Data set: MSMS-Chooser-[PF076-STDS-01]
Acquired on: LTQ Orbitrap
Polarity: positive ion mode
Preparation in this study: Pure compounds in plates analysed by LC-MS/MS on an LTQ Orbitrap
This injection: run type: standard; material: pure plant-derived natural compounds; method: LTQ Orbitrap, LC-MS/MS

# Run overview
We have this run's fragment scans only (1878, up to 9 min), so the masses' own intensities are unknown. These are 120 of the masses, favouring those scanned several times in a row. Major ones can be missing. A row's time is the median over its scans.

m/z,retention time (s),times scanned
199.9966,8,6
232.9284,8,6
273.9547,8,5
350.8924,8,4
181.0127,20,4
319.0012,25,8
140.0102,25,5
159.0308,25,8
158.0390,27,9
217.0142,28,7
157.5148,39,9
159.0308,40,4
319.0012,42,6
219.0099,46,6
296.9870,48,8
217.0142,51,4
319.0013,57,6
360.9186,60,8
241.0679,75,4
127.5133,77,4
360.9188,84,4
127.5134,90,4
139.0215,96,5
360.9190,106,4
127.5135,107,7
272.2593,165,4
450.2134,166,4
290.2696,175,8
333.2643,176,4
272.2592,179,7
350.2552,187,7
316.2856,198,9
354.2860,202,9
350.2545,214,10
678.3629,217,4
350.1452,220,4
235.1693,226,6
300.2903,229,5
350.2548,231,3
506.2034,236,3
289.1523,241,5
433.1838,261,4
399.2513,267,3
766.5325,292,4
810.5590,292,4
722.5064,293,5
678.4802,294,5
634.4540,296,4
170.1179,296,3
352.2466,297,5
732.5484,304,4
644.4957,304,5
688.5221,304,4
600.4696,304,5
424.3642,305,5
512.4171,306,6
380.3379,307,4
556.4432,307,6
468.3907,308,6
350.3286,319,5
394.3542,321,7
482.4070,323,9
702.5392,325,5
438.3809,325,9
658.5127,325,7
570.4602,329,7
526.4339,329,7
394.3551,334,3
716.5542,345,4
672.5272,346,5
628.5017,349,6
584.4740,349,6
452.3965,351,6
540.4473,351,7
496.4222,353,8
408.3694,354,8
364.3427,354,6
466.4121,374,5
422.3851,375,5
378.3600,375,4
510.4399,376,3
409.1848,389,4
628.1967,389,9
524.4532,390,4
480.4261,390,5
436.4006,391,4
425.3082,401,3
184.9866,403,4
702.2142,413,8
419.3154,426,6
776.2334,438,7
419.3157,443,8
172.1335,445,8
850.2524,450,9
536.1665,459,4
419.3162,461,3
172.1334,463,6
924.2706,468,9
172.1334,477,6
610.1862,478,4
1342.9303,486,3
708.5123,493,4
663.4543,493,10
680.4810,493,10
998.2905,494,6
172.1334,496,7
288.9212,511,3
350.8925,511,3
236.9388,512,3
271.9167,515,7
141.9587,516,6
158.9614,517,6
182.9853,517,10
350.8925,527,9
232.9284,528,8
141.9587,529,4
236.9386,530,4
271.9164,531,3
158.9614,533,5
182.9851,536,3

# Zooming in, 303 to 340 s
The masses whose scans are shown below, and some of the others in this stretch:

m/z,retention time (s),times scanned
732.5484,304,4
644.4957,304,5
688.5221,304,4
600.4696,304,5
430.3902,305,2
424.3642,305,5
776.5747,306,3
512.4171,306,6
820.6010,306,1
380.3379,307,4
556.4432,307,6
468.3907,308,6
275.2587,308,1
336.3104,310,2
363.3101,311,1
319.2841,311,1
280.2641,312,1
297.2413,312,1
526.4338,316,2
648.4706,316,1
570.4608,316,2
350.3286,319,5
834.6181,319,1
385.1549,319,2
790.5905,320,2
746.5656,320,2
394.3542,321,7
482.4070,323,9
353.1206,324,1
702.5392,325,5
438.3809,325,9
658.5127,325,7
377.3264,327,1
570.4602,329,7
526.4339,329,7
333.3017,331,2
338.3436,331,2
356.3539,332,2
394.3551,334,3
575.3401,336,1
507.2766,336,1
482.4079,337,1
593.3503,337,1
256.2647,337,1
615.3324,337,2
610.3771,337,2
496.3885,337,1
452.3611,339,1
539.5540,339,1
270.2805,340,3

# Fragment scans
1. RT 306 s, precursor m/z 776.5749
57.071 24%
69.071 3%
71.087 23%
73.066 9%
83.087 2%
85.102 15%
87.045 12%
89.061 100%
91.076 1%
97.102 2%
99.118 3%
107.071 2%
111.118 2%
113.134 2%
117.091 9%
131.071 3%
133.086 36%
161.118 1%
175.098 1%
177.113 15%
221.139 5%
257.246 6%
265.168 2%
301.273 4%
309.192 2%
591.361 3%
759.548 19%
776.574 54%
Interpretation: Ion C38H82NO14+, likely [M+NH4]+ of C38H78O14; structure open. Class: Organooxygen compounds.

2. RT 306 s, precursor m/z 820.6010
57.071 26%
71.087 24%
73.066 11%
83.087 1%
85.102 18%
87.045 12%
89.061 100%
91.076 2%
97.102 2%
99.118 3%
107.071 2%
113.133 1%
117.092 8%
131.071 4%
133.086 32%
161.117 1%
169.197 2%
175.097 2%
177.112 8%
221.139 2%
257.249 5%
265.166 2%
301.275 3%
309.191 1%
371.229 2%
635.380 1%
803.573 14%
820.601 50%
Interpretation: Ion C40H86NO15+, likely [M+NH4]+ of C40H82O15; structure open.
Possible structures for C40H82O15 [M+NH4]+ (probability): CCCCCCCCCCCCOCCOCCOCCOCCOCCOCCOCCOCCOCCOCCOCCOCCOCCOCCO, p=0.42 | not listed, p=0.58

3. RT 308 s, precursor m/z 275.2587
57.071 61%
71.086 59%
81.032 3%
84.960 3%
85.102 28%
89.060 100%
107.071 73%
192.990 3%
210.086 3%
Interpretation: Likely 2-(2-dodecoxyethoxy)ethanol, CCCCCCCCCCCCOCCOCCO or a close isomer (C16H34O3, [M+H]+). Class: Organooxygen compounds.

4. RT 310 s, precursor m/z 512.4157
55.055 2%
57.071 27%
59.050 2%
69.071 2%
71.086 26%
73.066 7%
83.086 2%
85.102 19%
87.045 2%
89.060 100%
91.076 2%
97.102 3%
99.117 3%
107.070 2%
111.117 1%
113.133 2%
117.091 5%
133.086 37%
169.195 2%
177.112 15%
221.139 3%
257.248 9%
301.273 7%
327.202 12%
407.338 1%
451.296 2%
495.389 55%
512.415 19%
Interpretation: [M+NH4]+ of C26H54O8; a weak lead is Dodecylheptaglycol, CCCCCCCCCCCCOCCOCCOCCOCCOCCOCCOCCO or something close to it.

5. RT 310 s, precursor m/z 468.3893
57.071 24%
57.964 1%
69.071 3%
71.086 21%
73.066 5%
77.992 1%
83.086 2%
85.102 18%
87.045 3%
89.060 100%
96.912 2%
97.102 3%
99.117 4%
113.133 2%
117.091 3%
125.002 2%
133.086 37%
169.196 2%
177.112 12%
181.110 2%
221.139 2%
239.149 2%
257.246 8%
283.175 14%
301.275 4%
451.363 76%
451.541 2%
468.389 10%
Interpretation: [M+NH4]+ of C24H50O7; a weak lead is Hexaethylene glycol monododecyl ether, CCCCCCCCCCCCOCCOCCOCCOCCOCCOCCO or something close to it. Class: Organooxygen compounds.

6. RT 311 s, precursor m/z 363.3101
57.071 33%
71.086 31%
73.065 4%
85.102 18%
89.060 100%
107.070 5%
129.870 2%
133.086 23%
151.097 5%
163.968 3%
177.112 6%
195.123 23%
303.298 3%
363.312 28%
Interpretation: Neutral formula C20H42O5 ([M+H]+); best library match 3,6,9,12-Tetraoxatetracosan-1-ol, SMILES CCCCCCCCCCCCOCCOCCOCCOCCO. The spectrum does not place double bonds or branches.

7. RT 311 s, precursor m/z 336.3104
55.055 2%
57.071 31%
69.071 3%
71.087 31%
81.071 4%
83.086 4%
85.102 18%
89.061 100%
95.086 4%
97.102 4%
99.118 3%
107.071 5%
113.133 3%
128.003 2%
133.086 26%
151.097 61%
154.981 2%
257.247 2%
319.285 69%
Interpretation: [M+NH4]+ of C18H38O4; a weak lead is Triethylene Glycol Monododecyl Ether, CCCCCCCCCCCCOCCOCCOCCO or something close to it. Class: Organooxygen compounds.

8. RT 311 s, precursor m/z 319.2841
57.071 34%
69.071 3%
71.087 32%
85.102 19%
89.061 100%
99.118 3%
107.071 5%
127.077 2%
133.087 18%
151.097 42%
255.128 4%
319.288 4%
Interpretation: Elutes with scan 7, and together they fit one molecule, C18H38O4, as [M+NH4]+ there and [M+H]+ here. C18H38O4, seen as [M+H]+. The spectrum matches Triethylene Glycol Monododecyl Ether, CCCCCCCCCCCCOCCOCCOCCO (MSI level 2). Chain, branch and double-bond positions are not determined.

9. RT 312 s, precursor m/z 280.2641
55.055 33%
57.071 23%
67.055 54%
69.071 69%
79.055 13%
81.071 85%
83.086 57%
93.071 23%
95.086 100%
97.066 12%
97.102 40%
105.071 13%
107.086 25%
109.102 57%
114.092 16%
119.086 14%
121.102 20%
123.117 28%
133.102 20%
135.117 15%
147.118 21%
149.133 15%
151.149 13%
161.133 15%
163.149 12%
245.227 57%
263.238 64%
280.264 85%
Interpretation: Tentatively the lipid FA 18:2 amide (C18H33NO, [M+H]+).

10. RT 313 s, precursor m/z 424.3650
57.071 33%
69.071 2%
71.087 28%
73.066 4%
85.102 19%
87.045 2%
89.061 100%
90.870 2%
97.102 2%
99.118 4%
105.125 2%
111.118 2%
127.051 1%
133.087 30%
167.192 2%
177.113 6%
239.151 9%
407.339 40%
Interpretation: Likely Laureth-5, CCCCCCCCCCCCOCCOCCOCCOCCOCCO or a close isomer (C22H46O6, [M+NH4]+). Class: Organooxygen compounds.

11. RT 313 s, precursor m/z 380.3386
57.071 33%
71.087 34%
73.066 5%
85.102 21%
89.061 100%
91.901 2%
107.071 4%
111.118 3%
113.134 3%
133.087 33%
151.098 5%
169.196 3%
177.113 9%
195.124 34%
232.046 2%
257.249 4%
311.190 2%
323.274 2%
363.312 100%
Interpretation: Appears at about the same time as scan 6, and the two masses fit one molecule, C20H42O5, as [M+H]+ there and [M+NH4]+ here. Likely 3,6,9,12-Tetraoxatetracosan-1-ol, CCCCCCCCCCCCOCCOCCOCCOCCO or a close isomer (C20H42O5, [M+NH4]+). Class: Organooxygen compounds.

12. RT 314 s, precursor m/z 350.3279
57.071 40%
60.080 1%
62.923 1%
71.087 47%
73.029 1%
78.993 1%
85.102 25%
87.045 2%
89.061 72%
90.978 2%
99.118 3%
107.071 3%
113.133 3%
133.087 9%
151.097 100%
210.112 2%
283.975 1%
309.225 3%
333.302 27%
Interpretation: [M+NH4]+ of C19H40O4; a weak lead is 2-[2-(2-tridecoxyethoxy)ethoxy]ethanol, CCCCCCCCCCCCCOCCOCCOCCO or something close to it. Class: Organooxygen compounds.

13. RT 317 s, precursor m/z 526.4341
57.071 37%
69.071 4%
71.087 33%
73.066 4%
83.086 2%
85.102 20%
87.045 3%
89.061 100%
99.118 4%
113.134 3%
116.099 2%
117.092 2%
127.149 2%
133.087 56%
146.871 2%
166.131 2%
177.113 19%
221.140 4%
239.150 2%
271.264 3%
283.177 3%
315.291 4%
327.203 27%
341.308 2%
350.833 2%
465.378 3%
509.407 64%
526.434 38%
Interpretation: [M+NH4]+ of C27H56O8; a weak lead is CCCCCCCCCCCCCOCCOCCOCCOCCOCCOCCOCCO or something close to it.

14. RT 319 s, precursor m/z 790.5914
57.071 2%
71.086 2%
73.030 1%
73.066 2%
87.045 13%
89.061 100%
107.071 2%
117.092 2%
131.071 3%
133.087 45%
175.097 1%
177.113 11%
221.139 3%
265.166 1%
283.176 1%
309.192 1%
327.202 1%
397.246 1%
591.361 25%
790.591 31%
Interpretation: Ion C39H84NO14+, likely [M+NH4]+ of C39H80O14; structure open. Class: Organooxygen compounds.

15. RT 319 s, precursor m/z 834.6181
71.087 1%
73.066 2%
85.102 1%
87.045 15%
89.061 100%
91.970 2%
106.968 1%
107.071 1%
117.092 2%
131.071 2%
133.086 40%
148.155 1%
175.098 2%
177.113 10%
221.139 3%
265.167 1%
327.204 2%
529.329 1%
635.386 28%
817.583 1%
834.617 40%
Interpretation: [M+NH4]+ of C41H84O15; a weak lead is CCCCCCCCCCCCCOCCOCCOCCOCCOCCOCCOCCOCCOCCOCCOCCOCCOCCOCCO or something close to it.

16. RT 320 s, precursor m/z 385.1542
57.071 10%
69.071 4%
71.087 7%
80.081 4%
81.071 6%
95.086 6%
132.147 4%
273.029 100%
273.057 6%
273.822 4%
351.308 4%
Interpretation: Tentatively 2-Ethylhexyl diphenyl phosphate, CCCCC(CC)COP(=O)(Oc1ccccc1)Oc1ccccc1 (C20H27O4P, [M+Na]+). Class: Organic phosphoric acids and derivatives.
Possible structures for C20H27O4P [M+Na]+ (probability): 2-Ethylhexyl diphenyl phosphate, CCCCC(CC)COP(=O)(Oc1ccccc1)Oc1ccccc1, p=0.66 | not listed, p=0.34

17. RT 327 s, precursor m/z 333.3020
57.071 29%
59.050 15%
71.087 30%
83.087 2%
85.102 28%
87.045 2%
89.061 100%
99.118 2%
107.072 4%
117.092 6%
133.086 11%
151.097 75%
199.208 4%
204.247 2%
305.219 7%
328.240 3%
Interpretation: [M+H]+ of C19H40O4; a weak lead is 2-[2-(2-tridecoxyethoxy)ethoxy]ethanol, CCCCCCCCCCCCCOCCOCCOCCO or something close to it. Class: Organooxygen compounds.

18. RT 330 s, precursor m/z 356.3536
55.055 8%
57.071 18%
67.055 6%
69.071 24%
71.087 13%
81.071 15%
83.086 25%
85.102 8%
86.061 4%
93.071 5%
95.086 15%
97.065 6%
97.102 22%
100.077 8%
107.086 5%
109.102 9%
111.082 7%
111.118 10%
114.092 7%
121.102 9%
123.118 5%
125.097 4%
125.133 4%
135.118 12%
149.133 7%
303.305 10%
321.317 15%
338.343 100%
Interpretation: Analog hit: FA 22:1 | [M+H]+ | delta +17.0265 | +H3N. Ion formula C22H46NO2+. Reads as ammonia added, most simply the ammonium adduct of the same compound. Treat the relationship as a lead only.

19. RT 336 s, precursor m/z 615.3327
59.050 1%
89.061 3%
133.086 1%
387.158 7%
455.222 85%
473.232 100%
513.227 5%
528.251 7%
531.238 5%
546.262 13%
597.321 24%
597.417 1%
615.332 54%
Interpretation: Ranked ion formulas (unconfirmed): C38H47O7+, score 0.70. If right, neutral C38H46O7, [M+H]+. Neutral losses: H2O to 597.321.

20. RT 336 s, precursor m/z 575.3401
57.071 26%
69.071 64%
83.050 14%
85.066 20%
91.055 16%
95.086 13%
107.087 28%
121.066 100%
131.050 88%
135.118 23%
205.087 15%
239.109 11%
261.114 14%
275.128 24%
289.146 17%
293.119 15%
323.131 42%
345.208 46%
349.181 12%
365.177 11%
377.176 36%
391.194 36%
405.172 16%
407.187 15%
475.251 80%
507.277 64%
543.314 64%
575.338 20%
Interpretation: Ranked ion formulas (unconfirmed): C36H47O6+, score 0.09. Neutral losses: CH4O to 543.314, C5H8 to 507.277. Small ions: 135.118 C10H15+, 107.087 C8H11+, 91.055 C7H7+, 69.071 C5H9+, 57.071 C4H9+.

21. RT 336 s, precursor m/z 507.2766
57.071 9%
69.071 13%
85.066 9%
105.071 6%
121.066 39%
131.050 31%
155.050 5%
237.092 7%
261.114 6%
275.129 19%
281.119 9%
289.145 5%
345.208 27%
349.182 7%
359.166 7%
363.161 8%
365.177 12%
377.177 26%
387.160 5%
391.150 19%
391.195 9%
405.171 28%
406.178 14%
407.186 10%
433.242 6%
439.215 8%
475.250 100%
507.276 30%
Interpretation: Ranked ion formulas (unconfirmed): C31H39O6+, score 0.24. Neutral losses: CH4O to 475.250. Small ions: 105.071 C8H9+, 69.071 C5H9+, 57.071 C4H9+.

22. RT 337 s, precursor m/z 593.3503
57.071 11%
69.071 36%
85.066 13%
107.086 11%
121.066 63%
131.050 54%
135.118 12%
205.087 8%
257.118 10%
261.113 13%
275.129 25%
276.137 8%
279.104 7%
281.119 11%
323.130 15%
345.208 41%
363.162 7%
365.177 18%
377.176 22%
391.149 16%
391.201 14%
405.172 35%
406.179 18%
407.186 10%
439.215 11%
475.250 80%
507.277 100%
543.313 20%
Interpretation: Ranked ion formulas (unconfirmed): C36H49O7+, score 0.59; C37H45N4O3+, score 0.12. Small ions: 135.118 C10H15+, 107.086 C8H11+, 85.066 C5H9O+, 69.071 C5H9+, 57.071 C4H9+.

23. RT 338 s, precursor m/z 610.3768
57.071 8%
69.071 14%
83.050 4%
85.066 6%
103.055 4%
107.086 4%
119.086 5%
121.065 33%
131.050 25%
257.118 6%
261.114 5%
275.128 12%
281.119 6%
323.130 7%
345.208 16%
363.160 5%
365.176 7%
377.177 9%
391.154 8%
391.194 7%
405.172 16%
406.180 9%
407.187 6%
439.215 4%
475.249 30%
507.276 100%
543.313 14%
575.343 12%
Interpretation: Neutral losses: H2O + NH3 to 575.343. Small ions: 69.071 C5H9+, 57.071 C4H9+.

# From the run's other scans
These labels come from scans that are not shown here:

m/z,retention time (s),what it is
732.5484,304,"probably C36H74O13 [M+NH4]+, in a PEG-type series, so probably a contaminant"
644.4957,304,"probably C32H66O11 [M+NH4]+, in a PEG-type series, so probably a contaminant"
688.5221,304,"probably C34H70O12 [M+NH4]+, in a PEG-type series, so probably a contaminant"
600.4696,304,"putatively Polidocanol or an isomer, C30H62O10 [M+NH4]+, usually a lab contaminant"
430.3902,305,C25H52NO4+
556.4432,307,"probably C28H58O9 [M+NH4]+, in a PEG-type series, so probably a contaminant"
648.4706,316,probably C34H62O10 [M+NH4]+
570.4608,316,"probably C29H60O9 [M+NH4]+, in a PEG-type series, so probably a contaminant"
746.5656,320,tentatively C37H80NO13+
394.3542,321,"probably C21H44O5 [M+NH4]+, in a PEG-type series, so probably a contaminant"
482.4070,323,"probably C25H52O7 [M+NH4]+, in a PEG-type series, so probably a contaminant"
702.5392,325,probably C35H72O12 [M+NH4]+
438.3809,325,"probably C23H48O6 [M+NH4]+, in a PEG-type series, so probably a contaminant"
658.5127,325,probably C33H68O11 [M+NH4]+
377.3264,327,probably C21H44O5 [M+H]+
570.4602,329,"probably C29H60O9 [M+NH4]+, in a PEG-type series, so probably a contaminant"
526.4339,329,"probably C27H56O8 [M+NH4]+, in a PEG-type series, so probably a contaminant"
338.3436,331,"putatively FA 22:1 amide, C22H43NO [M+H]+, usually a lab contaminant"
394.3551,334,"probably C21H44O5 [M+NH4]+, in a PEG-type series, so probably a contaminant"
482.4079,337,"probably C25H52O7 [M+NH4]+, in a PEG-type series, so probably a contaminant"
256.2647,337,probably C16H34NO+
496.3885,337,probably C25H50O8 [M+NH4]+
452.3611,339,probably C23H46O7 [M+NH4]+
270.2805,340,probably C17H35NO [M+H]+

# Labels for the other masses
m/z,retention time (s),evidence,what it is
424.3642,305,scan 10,"likely Laureth-5 or an isomer, C22H46O6 [M+NH4]+, usually a lab contaminant"
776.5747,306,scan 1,"probably C38H78O14 [M+NH4]+, in a PEG-type series, so probably a contaminant"
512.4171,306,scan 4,"tentatively Dodecylheptaglycol or an isomer, C26H54O8 [M+NH4]+, usually a lab contaminant"
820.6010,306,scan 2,"probably C40H82O15 [M+NH4]+, in a PEG-type series, so probably a contaminant"
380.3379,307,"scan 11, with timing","probably [M+NH4]+ of the molecule that gives 363.3101 (putatively 3,6,9,12-Tetraoxatetracosan-1-ol or an isomer), usually a lab contaminant"
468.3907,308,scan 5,"tentatively Hexaethylene glycol monododecyl ether or an isomer, C24H50O7 [M+NH4]+, usually a lab contaminant"
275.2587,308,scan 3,"likely 2-(2-dodecoxyethoxy)ethanol or an isomer, C16H34O3 [M+H]+, usually a lab contaminant"
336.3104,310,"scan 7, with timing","probably [M+NH4]+ of the molecule that gives 319.2841 (putatively Triethylene Glycol Monododecyl Ether or an isomer), usually a lab contaminant"
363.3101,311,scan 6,"putatively 3,6,9,12-Tetraoxatetracosan-1-ol or an isomer, C20H42O5 [M+H]+, usually a lab contaminant"
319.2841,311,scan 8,"putatively Triethylene Glycol Monododecyl Ether or an isomer, C18H38O4 [M+H]+, usually a lab contaminant"
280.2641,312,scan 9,"tentatively FA 18:2 amide, C18H33NO [M+H]+"
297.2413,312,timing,"probably [M+Na]+ of the molecule that gives 275.2587 (likely 2-(2-dodecoxyethoxy)ethanol or an isomer), usually a lab contaminant"
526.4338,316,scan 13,"tentatively CCCCCCCCCCCCCOCCOCCOCCOCCOCCOCCOCCO or an isomer, C27H56O8 [M+NH4]+, usually a lab contaminant"
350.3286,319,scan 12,"tentatively 2-[2-(2-tridecoxyethoxy)ethoxy]ethanol or an isomer, C19H40O4 [M+NH4]+, usually a lab contaminant"
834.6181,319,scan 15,"tentatively CCCCCCCCCCCCCOCCOCCOCCOCCOCCOCCOCCOCCOCCOCCOCCOCCOCCOCCO or an isomer, C41H84O15 [M+NH4]+, usually a lab contaminant"
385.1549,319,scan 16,"tentatively 2-Ethylhexyl diphenyl phosphate, C20H27O4P [M+Na]+, usually a lab contaminant"
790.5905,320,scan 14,probably C39H80O14 [M+NH4]+
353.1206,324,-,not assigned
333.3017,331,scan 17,"tentatively 2-[2-(2-tridecoxyethoxy)ethoxy]ethanol or an isomer, C19H40O4 [M+H]+, usually a lab contaminant"
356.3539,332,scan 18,C22H46NO2+
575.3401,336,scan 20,not assigned
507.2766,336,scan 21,not assigned
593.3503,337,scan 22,not assigned
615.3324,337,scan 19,not assigned
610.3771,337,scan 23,not assigned
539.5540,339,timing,probably [2M+H]+ of the molecule that gives 270.2805 (C17H35NO)

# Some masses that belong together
- At 308 s, 2 masses probably come from one molecule, likely 2-(2-dodecoxyethoxy)ethanol or an isomer (C16H34O3), usually a lab contaminant: 275.2587 [M+H]+ and 297.2413 [M+Na]+.
- At 311 s, 2 masses probably come from one molecule, putatively 3,6,9,12-Tetraoxatetracosan-1-ol or an isomer (C20H42O5), usually a lab contaminant: 363.3101 [M+H]+ and 380.3379 [M+NH4]+.
- At 311 s, 2 masses probably come from one molecule, putatively Triethylene Glycol Monododecyl Ether or an isomer (C18H38O4), usually a lab contaminant: 319.2841 [M+H]+ and 336.3104 [M+NH4]+.
- At 340 s, 2 masses probably come from one molecule, C17H35NO: 270.2805 [M+H]+ and 539.5540 [2M+H]+.